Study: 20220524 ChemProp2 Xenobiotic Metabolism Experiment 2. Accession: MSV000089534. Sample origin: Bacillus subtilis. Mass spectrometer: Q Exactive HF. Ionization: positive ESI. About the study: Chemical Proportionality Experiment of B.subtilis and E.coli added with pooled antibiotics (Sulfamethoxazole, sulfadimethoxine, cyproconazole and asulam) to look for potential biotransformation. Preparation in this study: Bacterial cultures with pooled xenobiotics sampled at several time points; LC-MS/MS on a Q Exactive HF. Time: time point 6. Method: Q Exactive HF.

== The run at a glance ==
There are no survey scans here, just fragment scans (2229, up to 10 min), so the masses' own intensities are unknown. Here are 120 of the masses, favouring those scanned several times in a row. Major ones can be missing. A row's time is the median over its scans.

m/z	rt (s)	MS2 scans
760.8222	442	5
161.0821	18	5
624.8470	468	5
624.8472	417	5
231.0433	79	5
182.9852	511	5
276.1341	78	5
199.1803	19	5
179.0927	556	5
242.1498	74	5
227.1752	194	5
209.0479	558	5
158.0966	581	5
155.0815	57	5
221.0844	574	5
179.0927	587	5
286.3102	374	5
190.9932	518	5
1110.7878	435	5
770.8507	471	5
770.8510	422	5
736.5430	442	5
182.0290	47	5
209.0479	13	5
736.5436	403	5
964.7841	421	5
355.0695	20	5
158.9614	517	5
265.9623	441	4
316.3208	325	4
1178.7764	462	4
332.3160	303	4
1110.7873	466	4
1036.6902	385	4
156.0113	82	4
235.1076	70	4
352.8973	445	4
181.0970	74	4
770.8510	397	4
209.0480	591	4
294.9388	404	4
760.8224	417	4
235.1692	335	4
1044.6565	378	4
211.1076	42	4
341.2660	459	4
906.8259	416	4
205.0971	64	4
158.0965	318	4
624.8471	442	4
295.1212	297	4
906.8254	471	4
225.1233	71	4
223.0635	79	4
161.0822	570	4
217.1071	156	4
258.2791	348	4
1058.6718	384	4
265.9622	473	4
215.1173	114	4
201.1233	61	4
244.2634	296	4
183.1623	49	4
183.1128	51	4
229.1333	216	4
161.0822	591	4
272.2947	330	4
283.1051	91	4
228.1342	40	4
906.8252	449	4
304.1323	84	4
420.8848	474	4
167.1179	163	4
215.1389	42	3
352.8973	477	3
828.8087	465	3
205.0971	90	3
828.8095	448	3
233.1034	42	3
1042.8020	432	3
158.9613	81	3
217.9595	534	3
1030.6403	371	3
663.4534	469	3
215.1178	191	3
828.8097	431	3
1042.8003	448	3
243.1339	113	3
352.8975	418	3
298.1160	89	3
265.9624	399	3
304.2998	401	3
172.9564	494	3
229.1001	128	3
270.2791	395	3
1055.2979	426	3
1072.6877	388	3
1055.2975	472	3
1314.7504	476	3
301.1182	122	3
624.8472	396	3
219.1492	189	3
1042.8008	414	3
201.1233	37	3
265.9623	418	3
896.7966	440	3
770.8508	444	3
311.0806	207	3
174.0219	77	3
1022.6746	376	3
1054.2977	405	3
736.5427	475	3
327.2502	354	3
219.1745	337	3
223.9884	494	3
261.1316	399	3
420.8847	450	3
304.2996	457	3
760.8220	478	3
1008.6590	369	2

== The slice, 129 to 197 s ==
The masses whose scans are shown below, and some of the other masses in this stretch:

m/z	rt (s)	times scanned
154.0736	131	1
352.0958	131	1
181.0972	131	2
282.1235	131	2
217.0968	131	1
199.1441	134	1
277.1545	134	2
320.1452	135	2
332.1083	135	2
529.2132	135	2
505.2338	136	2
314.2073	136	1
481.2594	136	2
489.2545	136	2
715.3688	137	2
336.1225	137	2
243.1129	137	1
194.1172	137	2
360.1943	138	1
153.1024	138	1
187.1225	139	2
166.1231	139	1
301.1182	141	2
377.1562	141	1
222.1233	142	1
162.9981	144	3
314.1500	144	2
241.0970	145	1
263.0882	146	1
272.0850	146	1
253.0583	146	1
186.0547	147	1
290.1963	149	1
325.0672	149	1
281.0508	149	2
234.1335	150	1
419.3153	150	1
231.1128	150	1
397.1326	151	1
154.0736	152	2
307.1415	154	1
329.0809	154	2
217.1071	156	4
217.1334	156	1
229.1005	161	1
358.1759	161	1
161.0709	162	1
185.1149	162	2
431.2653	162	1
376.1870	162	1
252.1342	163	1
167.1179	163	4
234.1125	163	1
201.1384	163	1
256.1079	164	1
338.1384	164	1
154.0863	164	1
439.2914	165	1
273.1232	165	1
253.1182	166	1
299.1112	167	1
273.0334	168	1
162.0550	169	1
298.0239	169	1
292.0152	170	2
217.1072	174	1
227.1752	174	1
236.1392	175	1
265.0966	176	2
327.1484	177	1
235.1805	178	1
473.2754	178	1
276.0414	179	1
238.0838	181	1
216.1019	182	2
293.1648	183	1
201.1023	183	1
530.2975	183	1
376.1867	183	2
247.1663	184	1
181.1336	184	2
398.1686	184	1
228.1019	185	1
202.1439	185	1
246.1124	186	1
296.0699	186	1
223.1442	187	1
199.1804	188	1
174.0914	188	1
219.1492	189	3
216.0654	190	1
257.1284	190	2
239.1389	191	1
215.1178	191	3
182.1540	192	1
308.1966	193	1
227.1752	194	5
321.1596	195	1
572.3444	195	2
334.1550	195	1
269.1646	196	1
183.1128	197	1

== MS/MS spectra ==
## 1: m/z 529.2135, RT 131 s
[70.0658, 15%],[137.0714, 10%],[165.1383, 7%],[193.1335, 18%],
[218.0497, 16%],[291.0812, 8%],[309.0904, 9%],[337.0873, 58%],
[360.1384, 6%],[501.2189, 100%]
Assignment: Neutral losses: CO to 501.2189. Low-mass fragments fit 165.1383 C10H17N2+, 137.0714 C7H9N2O+.

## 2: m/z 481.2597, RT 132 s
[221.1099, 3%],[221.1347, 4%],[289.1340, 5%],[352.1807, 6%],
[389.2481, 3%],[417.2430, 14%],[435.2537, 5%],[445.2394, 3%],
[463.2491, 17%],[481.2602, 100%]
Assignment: Neutral losses: H2O to 463.2491, 2 H2O to 445.2394, CH2O2 to 435.2537.

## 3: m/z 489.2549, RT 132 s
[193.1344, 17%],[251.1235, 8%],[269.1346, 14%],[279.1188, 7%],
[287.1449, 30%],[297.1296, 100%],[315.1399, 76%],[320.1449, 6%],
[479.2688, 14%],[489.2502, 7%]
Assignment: Tentative formulas, best first: C21H37N4O9+, score 0.08.

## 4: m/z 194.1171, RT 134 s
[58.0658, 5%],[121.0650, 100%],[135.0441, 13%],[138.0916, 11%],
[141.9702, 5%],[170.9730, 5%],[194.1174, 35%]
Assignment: Ion C11H16NO2+, likely [M+H]+ of C11H15NO2; structure open. Estimated probability 0.72.
Peak assignments: 58.0658 = C3H8N+; 121.0650 = C8H9O+ (loss of C3H7NO); 135.0441 = C8H7O2+ (loss of C3H9N); 138.0916 = C8H12NO+ (loss of C3H4O); 194.1174 = C11H16NO2+ (precursor)

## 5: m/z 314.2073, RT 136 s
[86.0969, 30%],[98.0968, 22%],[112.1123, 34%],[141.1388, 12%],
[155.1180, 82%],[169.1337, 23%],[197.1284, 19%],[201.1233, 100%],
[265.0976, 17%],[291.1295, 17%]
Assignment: Ion C15H28N3O4+, likely [M+H]+ of C15H27N3O4; structure open. Estimated probability 0.76. Class: Carboxylic acids and derivatives.
Peak assignments: 86.0969 = C5H12N+; 98.0968 = C6H12N+; 112.1123 = C7H14N+; 141.1388 = C8H17N2+; 155.1180 = C8H15N2O+; 169.1337 = C9H17N2O+; 197.1284 = C10H17N2O2+; 201.1233 = C9H17N2O3+

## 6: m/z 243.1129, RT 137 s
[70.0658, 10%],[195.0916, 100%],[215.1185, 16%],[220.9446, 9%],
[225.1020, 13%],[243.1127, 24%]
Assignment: [M+H]+ of C14H14N2O2; best candidate, uncertain: Fusarindole C, OCCC(O)c1nccc2c1[nH]c1ccccc12. Estimated probability 0.68.
Possible structures for C14H14N2O2 [M+H]+ (probability): Fusarindole C, OCCC(O)c1nccc2c1[nH]c1ccccc12, p=68%; none of these, p=32%
Peak assignments: 70.0658 = C4H8N+; 195.0916 = C13H11N2+ (loss of CH4O2); 215.1185 = C13H15N2O+ (loss of CO); 225.1020 = C14H13N2O+ (loss of H2O); 243.1127 = C14H15N2O2+ (precursor)

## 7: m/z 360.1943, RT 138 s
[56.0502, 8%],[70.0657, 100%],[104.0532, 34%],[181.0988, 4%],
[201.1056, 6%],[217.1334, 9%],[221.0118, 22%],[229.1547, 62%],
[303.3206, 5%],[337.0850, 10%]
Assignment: Ion C16H30N3O4S+, likely [M+H]+ of C16H29N3O4S; structure open. Estimated probability 0.87.
Possible structures for C16H29N3O4S [M+H]+ (probability): Met-Pro-Leu, CSCCC(N)C(=O)N1CCCC1C(=O)NC(CC(C)C)C(=O)O, p=20%; Met-Pro-Ile, CCC(C)C(NC(=O)C1CCCN1C(=O)C(N)CCSC)C(=O)O, p=17%; none of these, p=63%
Peak assignments: 56.0502 = C3H6N+; 70.0657 = C4H8N+; 104.0532 = C4H10NS+; 201.1056 = C9H17N2OS+; 217.1334 = C13H17N2O+; 229.1547 = C11H21N2O3+

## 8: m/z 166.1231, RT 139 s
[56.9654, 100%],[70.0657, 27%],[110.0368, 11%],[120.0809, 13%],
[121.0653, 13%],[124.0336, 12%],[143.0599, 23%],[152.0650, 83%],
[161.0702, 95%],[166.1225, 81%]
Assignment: Neutral losses: C2H7N to 121.0653, C2H6O to 120.0809. Low-mass fragments fit 121.0653 C8H9O+, 120.0809 C8H10N+, 70.0657 C4H8N+. Possible markers: 70.0657 (proline immonium).

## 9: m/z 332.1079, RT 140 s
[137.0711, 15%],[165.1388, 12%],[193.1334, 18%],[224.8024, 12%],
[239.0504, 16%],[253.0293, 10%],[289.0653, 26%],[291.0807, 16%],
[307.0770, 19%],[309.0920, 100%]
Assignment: Low-mass fragments fit 137.0711 C7H9N2O+.

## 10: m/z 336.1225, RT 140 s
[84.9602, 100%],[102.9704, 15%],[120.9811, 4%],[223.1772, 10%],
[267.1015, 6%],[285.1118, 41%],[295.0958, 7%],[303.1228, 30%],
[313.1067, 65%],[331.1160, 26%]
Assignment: Probably not a sample metabolite as such: calcium adduct ion, CaC14H22N3O4+. Estimated probability 0.66.

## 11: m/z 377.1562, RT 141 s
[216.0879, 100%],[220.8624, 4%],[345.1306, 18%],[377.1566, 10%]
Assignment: Likely COC(=O)NC(CCc1c(C)nc2n(C)c3nc[nH]c3c(=O)n12)C(=O)OC (C16H20N6O5, [M+H]+). Estimated probability 0.74.
Possible structures for C16H20N6O5 [M+H]+ (probability): COC(=O)NC(CCc1c(C)nc2n(C)c3nc[nH]c3c(=O)n12)C(=O)OC, p=74%; none of these, p=26%
Peak assignments: 216.0879 = C10H10N5O+ (*Cc1c(C)nc2n(C)c3nc[nH]c3c(=O)n12); 345.1306 = C15H17N6O4+ (loss of CH4O); 377.1566 = C16H21N6O5+ (precursor)

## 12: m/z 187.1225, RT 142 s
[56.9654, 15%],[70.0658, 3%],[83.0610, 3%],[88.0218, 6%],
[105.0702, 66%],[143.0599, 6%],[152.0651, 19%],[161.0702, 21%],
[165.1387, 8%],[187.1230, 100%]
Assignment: Ion C12H15N2+, likely [M+H]+ of C12H14N2; structure open. A better scan would help confirm this. Estimated probability 0.86.
Peak assignments: 70.0658 = C4H8N+; 83.0610 = C4H7N2+; 105.0702 = C8H9+ (loss of C4H6N2); 143.0599 = C9H7N2+ (loss of C3H8); 187.1230 = C12H15N2+ (precursor)

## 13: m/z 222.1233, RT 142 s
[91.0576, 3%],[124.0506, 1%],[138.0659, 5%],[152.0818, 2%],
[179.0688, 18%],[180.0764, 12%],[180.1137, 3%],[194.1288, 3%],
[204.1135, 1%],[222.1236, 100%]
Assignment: Tentative formulas, best first: C11H16N3O2+, score 0.84. Under C11H16N3O2+: assigned ions: 204.1135 C11H14N3O+, 194.1288 C10H16N3O+, 180.1137 C9H14N3O+, 180.0764 C8H10N3O2+, 152.0818 C7H10N3O+, 138.0659 C6H8N3O+, 124.0506 C5H6N3O+. Neutral losses: CO to 194.1288, C2H2O to 180.1137, C3H6 to 180.0764.

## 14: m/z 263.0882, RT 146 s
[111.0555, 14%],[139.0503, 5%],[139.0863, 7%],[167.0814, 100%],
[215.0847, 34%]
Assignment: Tentatively 3,6-bis(2-methylsulfanylethyl)piperazine-2,5-dione, CSCCC1NC(=O)C(CCSC)NC1=O or a related isomer (C10H18N2O2S2, [M+H]+). Estimated probability 0.68. Class: Carboxylic acids and derivatives.
Peak assignments: 111.0555 = C5H7N2O+; 139.0503 = C6H7N2O2+; 139.0863 = C7H11N2O+; 167.0814 = C8H11N2O2+; 215.0847 = C9H15N2O2S+ (loss of CH4S)

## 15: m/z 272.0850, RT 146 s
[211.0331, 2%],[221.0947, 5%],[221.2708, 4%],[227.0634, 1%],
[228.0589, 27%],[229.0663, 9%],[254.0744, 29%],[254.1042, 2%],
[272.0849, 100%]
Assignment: Ion C14H14N3OS+, likely [M+H]+ of C14H13N3OS; structure open. Estimated probability 0.81.
Peak assignments: 211.0331 = C12H7N2S+ (loss of C2H7NO); 221.0947 = C14H11N3+•; 227.0634 = C13H11N2S+ (loss of CH3NO); 228.0589 = C12H10N3S+ (loss of C2H4O); 229.0663 = C12H11N3S+•; 254.0744 = C14H12N3S+ (loss of H2O); 272.0849 = C14H14N3OS+ (precursor)

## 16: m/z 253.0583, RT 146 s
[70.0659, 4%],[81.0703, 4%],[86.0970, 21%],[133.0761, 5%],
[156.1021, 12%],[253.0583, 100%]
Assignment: Composition C12H10N2NaO3+; not identified further. This ion alone may not settle the call.

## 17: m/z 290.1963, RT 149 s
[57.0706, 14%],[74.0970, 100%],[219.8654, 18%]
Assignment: Tentative composition C14H28NO5+. Estimated probability 0.56.
Peak assignments: 57.0706 = C4H9+; 74.0970 = C4H12N+

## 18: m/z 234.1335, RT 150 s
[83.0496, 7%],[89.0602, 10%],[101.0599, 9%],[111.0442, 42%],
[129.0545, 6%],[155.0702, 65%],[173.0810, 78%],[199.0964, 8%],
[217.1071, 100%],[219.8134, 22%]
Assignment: Composition C10H20NO5+; not identified further. Estimated probability 1.00.
Peak assignments: 83.0496 = C5H7O+; 89.0602 = C4H9O2+; 101.0599 = C5H9O2+; 111.0442 = C6H7O2+; 129.0545 = C6H9O3+; 155.0702 = C8H11O3+; 173.0810 = C8H13O4+ (loss of C2H7NO); 199.0964 = C10H15O4+ (loss of H2O + NH3); 217.1071 = C10H17O5+ (loss of NH3)

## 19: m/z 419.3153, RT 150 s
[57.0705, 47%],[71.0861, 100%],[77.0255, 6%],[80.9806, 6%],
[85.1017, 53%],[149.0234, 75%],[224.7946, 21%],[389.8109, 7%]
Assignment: Ion C26H43O4+, likely [M+H]+ of C26H42O4; structure open. Estimated probability 0.96. Class: Benzene and substituted derivatives.
Peak assignments: 57.0705 = C4H9+; 71.0861 = C5H11+; 85.1017 = C6H13+; 149.0234 = C8H5O3+

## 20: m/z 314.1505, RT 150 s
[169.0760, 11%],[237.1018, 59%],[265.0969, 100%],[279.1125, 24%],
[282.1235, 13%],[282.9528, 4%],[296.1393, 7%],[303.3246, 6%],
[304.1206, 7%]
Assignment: Tentative composition C17H20N3O3+. Estimated probability 0.73.
Peak assignments: 169.0760 = C11H9N2+; 237.1018 = C15H13N2O+ (loss of C2H7NO2); 265.0969 = C16H13N2O2+; 279.1125 = C17H15N2O2+ (loss of H2O + NH3); 282.1235 = C16H16N3O2+ (loss of CH4O); 296.1393 = C17H18N3O2+ (loss of H2O)

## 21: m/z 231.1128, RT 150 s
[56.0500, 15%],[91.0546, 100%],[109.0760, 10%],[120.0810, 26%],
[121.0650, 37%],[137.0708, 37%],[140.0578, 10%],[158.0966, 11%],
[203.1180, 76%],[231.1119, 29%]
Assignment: Ion C13H15N2O2+, likely [M+H]+ of C13H14N2O2; structure open. Estimated probability 0.72.
Possible structures for C13H14N2O2 [M+H]+ (probability): 6-benzyl-4,7-diazaspiro[2.5]octane-5,8-dione, O=C1NC2(CC2)C(=O)NC1Cc1ccccc1, p=11%; 3-benzyl-6-ethylidenepiperazine-2,5-dione, CC=C1NC(=O)C(Cc2ccccc2)NC1=O (in silico), p=8%; Streptodiketopiperazine B, C=C1NC(=O)C(Cc2ccccc2)N(C)C1=O, p=3%; none of these, p=78%
Peak assignments: 56.0500 = C3H6N+; 91.0546 = C7H7+; 109.0760 = C6H9N2+; 120.0810 = C8H10N+; 121.0650 = C8H9O+; 137.0708 = C7H9N2O+ (loss of C6H6O); 140.0578 = C6H8N2O2+•; 158.0966 = C11H12N+ (loss of C2H3NO2); 203.1180 = C12H15N2O+ (loss of CO); 231.1119 = C13H15N2O2+ (precursor)

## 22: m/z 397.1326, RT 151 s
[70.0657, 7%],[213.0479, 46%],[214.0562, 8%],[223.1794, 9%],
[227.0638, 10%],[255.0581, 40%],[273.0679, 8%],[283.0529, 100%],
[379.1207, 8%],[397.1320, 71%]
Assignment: Ion C20H21N4O3S+, likely [M+H]+ of C20H20N4O3S; structure open. Estimated probability 0.74.
Peak assignments: 70.0657 = C4H8N+; 213.0479 = C12H9N2S+; 227.0638 = C13H11N2S+; 255.0581 = C14H11N2OS+; 283.0529 = C15H11N2O2S+; 397.1320 = C20H21N4O3S+ (precursor)

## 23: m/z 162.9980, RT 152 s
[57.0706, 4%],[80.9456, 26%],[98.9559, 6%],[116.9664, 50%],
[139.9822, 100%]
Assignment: Likely inorganic or metal-containing ion. Estimated probability 0.80.

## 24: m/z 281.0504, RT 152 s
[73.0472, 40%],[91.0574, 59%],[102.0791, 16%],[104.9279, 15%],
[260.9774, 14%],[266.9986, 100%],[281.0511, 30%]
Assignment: Likely siloxane background ion. Estimated probability 0.95.

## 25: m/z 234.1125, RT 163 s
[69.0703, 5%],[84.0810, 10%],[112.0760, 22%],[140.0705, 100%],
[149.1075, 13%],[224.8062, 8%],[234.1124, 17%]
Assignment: Ion C13H16NO3+, likely [M+H]+ of C13H15NO3; structure open. Estimated probability 0.72.
Possible structures for C13H15NO3 [M+H]+ (probability): 1-(2-phenoxyethyl)piperidine-2,6-dione, O=C1CCCC(=O)N1CCOc1ccccc1, p=17%; none of these, p=83%
Peak assignments: 69.0703 = C5H9+; 84.0810 = C5H10N+; 112.0760 = C6H10NO+; 140.0705 = C7H10NO2+ (loss of C6H6O); 234.1124 = C13H16NO3+ (precursor)

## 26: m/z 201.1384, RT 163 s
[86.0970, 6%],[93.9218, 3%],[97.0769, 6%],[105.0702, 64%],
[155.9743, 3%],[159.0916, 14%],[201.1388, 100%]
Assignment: Composition C13H17N2+; not identified further. Estimated probability 0.98.
Peak assignments: 86.0970 = C5H12N+; 97.0769 = C5H9N2+; 105.0702 = C8H9+ (loss of C5H8N2); 159.0916 = C10H11N2+ (loss of C3H6); 201.1388 = C13H17N2+ (precursor)

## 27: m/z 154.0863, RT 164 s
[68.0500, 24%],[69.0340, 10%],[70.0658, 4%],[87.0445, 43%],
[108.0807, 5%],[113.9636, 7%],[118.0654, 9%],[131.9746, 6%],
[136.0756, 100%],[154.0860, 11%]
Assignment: Ion C8H12NO2+, likely [M+H]+ of C8H11NO2; structure open. Estimated probability 0.98.
Possible structures for C8H11NO2 [M+H]+ (probability): 4-pyrrol-1-ylbutanoic acid, O=C(O)CCCn1cccc1 (in silico), p=16%; none of these, p=84%
Peak assignments: 68.0500 = C4H6N+ (loss of C4H6O2); 69.0340 = C4H5O+ (loss of C4H7NO); 70.0658 = C4H8N+ (loss of C4H4O2); 87.0445 = C4H7O2+ (loss of C4H5N); 108.0807 = C7H10N+ (loss of CH2O2); 118.0654 = C8H8N+ (loss of 2 H2O); 136.0756 = C8H10NO+ (loss of H2O); 154.0860 = C8H12NO2+ (precursor)

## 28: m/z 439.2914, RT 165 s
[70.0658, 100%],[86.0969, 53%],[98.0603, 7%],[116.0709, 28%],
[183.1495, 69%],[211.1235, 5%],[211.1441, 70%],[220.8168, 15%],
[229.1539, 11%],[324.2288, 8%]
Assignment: Ion C22H39N4O5+, likely [M+H]+ of C22H38N4O5; structure open. Estimated probability 0.96. Class: Polypeptides.
Possible structures for C22H38N4O5 [M+H]+ (probability): CC(C)CC(N)C(=O)N1CCCC1C(=O)N1CCCC1C(=O)NC(CC(C)C)C(=O)O, p=4%; CCC(C)C(NC(=O)C1CCCN1C(=O)C1CCCN1C(=O)C(N)CC(C)C)C(=O)O (in silico), p=4%; CCC(C)C(N)C(=O)N1CCCC1C(=O)N1CCCC1C(=O)NC(C(=O)O)C(C)CC (in silico), p=3%; CCC(C)C(N)C(=O)N1CCCC1C(=O)N1CCCC1C(=O)NC(CC(C)C)C(=O)O (in silico), p=3%; none of these, p=86%
Peak assignments: 70.0658 = C4H8N+; 86.0969 = C5H12N+; 98.0603 = C5H8NO+; 116.0709 = C5H10NO2+; 183.1495 = C10H19N2O+; 211.1235 = C14H15N2+; 211.1441 = C11H19N2O2+; 324.2288 = C17H30N3O3+

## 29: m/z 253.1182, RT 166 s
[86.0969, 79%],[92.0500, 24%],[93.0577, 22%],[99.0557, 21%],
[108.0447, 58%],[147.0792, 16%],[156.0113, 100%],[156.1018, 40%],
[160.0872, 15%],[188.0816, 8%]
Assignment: Composition C12H17N2O4+; not identified further. Estimated probability 0.93. Class: Carboxylic acids and derivatives. A better scan would help confirm this.
Peak assignments: 86.0969 = C5H12N+; 92.0500 = C6H6N+; 93.0577 = C6H7N+•; 99.0557 = C4H7N2O+; 108.0447 = C6H6NO+; 156.1018 = C8H14NO2+ (loss of C4H3NO2)

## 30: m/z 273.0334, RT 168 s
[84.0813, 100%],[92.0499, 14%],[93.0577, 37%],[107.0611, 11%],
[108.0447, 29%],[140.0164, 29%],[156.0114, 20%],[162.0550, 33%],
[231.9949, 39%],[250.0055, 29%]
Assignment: Low-mass fragments fit 108.0447 C6H6NO+, 92.0499 C6H6N+.

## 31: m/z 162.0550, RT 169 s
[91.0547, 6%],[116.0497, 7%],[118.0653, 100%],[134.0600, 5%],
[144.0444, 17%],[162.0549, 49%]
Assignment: C9H7NO2, seen as [M+H]+. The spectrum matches Indole-3-carboxylic acid, O=C(O)c1c[nH]c2ccccc12 (MSI level 2). (Indoles and derivatives).
Peak assignments: 91.0547 = C7H7+ (loss of C2HNO2); 116.0497 = C8H6N+ (loss of CH2O2); 118.0653 = C8H8N+ (loss of CO2); 134.0600 = C8H8NO+ (loss of CO); 144.0444 = C9H6NO+ (loss of H2O); 162.0549 = C9H8NO2+ (precursor)

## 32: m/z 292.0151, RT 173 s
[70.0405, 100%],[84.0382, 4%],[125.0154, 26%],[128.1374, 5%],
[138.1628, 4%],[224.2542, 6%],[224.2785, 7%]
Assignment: Ion C10H11KN3O3S+, likely [M+K]+ of C10H11N3O3S; structure open. Estimated probability 0.91. Class: Benzene and substituted derivatives. This ion alone may not settle the call.

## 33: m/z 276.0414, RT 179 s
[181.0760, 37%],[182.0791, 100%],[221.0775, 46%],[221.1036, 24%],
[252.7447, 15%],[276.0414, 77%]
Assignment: Composition C10H11N3NaO3S+; not identified further. This ion alone may not settle the call.

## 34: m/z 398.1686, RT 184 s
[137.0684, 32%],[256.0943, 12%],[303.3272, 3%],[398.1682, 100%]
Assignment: Composition C19H25N3NaO5+; not identified further. Estimated probability 0.92.
Peak assignments: 137.0684 = C5H10N2NaO+; 256.0943 = C13H15NNaO3+; 398.1682 = C19H25N3NaO5+ (precursor)

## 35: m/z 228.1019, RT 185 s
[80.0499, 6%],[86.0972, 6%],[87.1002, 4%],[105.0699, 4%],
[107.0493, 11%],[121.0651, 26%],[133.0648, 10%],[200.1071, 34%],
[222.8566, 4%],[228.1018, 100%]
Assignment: Composition C14H14NO2+; not identified further. Estimated probability 0.99.
Peak assignments: 80.0499 = C5H6N+; 105.0699 = C8H9+; 107.0493 = C7H7O+; 121.0651 = C8H9O+; 133.0648 = C9H9O+ (loss of C5H5NO); 200.1071 = C13H14NO+ (loss of CO); 228.1018 = C14H14NO2+ (precursor)

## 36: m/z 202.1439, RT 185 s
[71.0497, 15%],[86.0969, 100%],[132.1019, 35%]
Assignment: Ion C10H20NO3+, likely [M+H]+ of C10H19NO3; structure open. Estimated probability 1.00. Class: Carboxylic acids and derivatives.
Peak assignments: 71.0497 = C4H7O+; 86.0969 = C5H12N+; 132.1019 = C6H14NO2+ (loss of C4H6O)

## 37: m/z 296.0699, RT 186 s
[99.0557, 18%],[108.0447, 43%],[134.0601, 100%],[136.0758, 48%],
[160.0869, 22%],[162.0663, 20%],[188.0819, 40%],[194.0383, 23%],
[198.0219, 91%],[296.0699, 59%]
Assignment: [M+H]+ of Acetyl-sulfamethoxazole (C12H13N3O4S); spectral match. CC(=O)Nc1ccc(S(=O)(=O)Nc2cc(C)on2)cc1. Class: Benzenoids / Benzene and substituted derivatives.
Peak assignments: 99.0557 = C4H7N2O+ (*Nc1cc(C)on1); 108.0447 = C6H6NO+; 134.0601 = C8H8NO+ (*c1ccc(NC(C)=O)cc1); 136.0758 = C8H10NO+ (*c1ccc(NC(C)=O)cc1); 160.0869 = C9H10N3+; 162.0663 = C8H8N3O+; 188.0819 = C10H10N3O+; 194.0383 = C8H8N3OS+; 198.0219 = C8H8NO3S+ (*S(=O)(=O)c1ccc(NC(C)=O)cc1); 296.0699 = C12H14N3O4S+ (precursor)

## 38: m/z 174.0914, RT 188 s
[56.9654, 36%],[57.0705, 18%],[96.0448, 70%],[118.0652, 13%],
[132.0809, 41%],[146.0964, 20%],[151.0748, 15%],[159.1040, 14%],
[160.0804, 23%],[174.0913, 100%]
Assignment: Composition C11H12NO+; not identified further. Estimated probability 0.97.
Peak assignments: 96.0448 = C5H6NO+ (loss of C6H6); 118.0652 = C8H8N+ (loss of C3H4O); 132.0809 = C9H10N+ (loss of C2H2O); 146.0964 = C10H12N+ (loss of CO); 174.0913 = C11H12NO+ (precursor)

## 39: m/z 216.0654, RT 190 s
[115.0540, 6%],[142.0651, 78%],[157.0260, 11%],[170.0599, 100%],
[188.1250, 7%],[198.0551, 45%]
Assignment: Ion C12H10NO3+, likely [M+H]+ of C12H9NO3; structure open. Estimated probability 0.96.
Peak assignments: 115.0540 = C9H7+; 142.0651 = C10H8N+ (loss of C2H2O3); 170.0599 = C11H8NO+ (loss of CH2O2); 198.0551 = C12H8NO2+ (loss of H2O)

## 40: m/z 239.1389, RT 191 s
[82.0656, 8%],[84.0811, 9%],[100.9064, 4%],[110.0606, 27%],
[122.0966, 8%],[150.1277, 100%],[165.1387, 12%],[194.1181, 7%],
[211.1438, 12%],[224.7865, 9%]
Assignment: Tentative composition C12H19N2O3+. Estimated probability 0.80.
Peak assignments: 82.0656 = C5H8N+; 84.0811 = C5H10N+; 110.0606 = C6H8NO+; 122.0966 = C8H12N+; 150.1277 = C10H16N+ (loss of C2H3NO3); 165.1387 = C10H17N2+ (loss of C2H2O3); 194.1181 = C11H16NO2+ (loss of CH3NO); 211.1438 = C11H19N2O2+ (loss of CO)

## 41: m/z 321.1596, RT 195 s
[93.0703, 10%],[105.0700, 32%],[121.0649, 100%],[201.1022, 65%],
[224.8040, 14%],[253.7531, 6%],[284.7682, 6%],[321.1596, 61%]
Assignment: Composition C20H21N2O2+; not identified further. Estimated probability 1.00.
Peak assignments: 93.0703 = C7H9+; 105.0700 = C8H9+; 121.0649 = C8H9O+; 201.1022 = C12H13N2O+; 321.1596 = C20H21N2O2+ (precursor)

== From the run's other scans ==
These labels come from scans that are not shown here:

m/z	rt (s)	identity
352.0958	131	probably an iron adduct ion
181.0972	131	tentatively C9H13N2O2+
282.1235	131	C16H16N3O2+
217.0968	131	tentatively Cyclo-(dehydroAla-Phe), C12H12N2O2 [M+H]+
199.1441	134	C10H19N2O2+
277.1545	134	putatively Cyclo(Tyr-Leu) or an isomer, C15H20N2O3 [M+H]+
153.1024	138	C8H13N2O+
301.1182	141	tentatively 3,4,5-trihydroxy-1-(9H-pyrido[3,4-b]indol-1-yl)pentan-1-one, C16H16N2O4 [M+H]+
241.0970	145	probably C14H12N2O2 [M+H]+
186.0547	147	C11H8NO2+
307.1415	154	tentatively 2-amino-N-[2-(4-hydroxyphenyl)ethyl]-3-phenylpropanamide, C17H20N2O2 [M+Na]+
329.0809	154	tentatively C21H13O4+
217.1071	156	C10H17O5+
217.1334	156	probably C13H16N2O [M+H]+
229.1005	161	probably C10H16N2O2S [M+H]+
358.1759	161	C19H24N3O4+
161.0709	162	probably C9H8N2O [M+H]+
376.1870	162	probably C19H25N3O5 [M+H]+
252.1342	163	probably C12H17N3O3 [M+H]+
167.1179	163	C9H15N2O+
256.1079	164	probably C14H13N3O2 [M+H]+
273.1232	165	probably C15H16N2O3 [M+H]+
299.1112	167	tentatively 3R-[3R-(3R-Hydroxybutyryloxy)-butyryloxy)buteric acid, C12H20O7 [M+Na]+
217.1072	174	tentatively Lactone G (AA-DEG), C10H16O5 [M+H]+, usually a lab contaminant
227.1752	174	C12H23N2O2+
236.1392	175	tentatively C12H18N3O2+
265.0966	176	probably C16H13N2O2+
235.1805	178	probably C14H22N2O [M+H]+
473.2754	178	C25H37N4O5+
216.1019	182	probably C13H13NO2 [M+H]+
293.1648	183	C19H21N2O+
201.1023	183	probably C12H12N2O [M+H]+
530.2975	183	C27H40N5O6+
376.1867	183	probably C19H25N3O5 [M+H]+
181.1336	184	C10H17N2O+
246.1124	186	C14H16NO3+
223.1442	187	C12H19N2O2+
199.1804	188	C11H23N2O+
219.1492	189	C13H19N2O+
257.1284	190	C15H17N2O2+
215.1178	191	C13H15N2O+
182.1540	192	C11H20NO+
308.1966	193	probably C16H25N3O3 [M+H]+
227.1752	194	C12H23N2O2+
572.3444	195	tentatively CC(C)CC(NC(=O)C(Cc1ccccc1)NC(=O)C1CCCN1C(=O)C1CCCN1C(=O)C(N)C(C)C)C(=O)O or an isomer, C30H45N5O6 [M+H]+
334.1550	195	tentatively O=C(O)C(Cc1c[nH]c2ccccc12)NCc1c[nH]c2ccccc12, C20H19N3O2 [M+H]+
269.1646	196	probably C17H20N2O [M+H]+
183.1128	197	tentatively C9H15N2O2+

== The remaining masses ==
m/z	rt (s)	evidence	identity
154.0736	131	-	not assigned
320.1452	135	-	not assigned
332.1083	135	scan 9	not assigned
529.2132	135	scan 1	not assigned
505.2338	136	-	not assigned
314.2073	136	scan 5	probably C15H27N3O4 [M+H]+
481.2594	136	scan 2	not assigned
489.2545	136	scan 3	not assigned
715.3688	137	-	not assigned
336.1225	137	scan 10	probably a calcium adduct ion
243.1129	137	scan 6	tentatively Fusarindole C, C14H14N2O2 [M+H]+
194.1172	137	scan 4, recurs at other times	probably C11H15NO2 [M+H]+ (perhaps background, or a peak's tail)
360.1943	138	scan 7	probably C16H29N3O4S [M+H]+
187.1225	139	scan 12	probably C12H14N2 [M+H]+
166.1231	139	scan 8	not assigned
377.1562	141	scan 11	likely COC(=O)NC(CCc1c(C)nc2n(C)c3nc[nH]c3c(=O)n12)C(=O)OC, C16H20N6O5 [M+H]+
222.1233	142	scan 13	not assigned
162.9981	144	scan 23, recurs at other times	probably an inorganic or metal-containing ion (perhaps background, or a peak's tail)
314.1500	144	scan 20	tentatively C17H20N3O3+
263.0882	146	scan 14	tentatively 3,6-bis(2-methylsulfanylethyl)piperazine-2,5-dione or an isomer, C10H18N2O2S2 [M+H]+
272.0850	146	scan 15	probably C14H13N3OS [M+H]+
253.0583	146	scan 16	probably C12H10N2NaO3+
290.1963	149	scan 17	tentatively C14H28NO5+
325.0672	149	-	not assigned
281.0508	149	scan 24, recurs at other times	probably a siloxane background ion (perhaps background, or a peak's tail)
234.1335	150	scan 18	C10H20NO5+
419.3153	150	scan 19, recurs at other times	probably C26H42O4 [M+H]+ (perhaps background, or a peak's tail)
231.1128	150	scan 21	probably C13H14N2O2 [M+H]+
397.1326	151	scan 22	probably C20H20N4O3S [M+H]+
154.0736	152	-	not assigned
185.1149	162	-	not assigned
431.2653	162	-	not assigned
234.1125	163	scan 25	probably C13H15NO3 [M+H]+
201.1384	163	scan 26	C13H17N2+
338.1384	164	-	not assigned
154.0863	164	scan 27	probably C8H11NO2 [M+H]+
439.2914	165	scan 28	probably C22H38N4O5 [M+H]+
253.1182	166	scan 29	probably C12H17N2O4+
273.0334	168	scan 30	not assigned
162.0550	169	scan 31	putatively Indole-3-carboxylic acid, C9H7NO2 [M+H]+
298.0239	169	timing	probably [M+2Na-H]+ of the molecule that gives 292.0152 (C10H11N3O3S)
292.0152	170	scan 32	probably C10H11N3O3S [M+K]+
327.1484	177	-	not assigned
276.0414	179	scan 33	probably C10H11N3NaO3S+
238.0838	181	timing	probably [M+Na]+ of the molecule that gives 216.1019 (C13H13NO2)
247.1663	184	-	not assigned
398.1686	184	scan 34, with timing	probably [M+Na]+ of the molecule that gives 376.1867 (C19H25N3O5)
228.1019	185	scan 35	C14H14NO2+
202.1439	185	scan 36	probably C10H19NO3 [M+H]+
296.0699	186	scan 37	putatively Acetyl-sulfamethoxazole, C12H13N3O4S [M+H]+
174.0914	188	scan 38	C11H12NO+
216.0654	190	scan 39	probably C12H9NO3 [M+H]+
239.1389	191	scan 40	tentatively C12H19N2O3+
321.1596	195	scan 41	C20H21N2O2+

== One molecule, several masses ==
- At 170 s, 2 masses probably come from one molecule, C10H11N3O3S: 292.0152 [M+K]+ and 298.0239 [M+2Na-H]+.
- At 182 s, 2 masses probably come from one molecule, C13H13NO2: 216.1019 [M+H]+ and 238.0838 [M+Na]+.
- At 183 s, 2 masses probably come from one molecule, C19H25N3O5: 376.1867 [M+H]+ and 398.1686 [M+Na]+.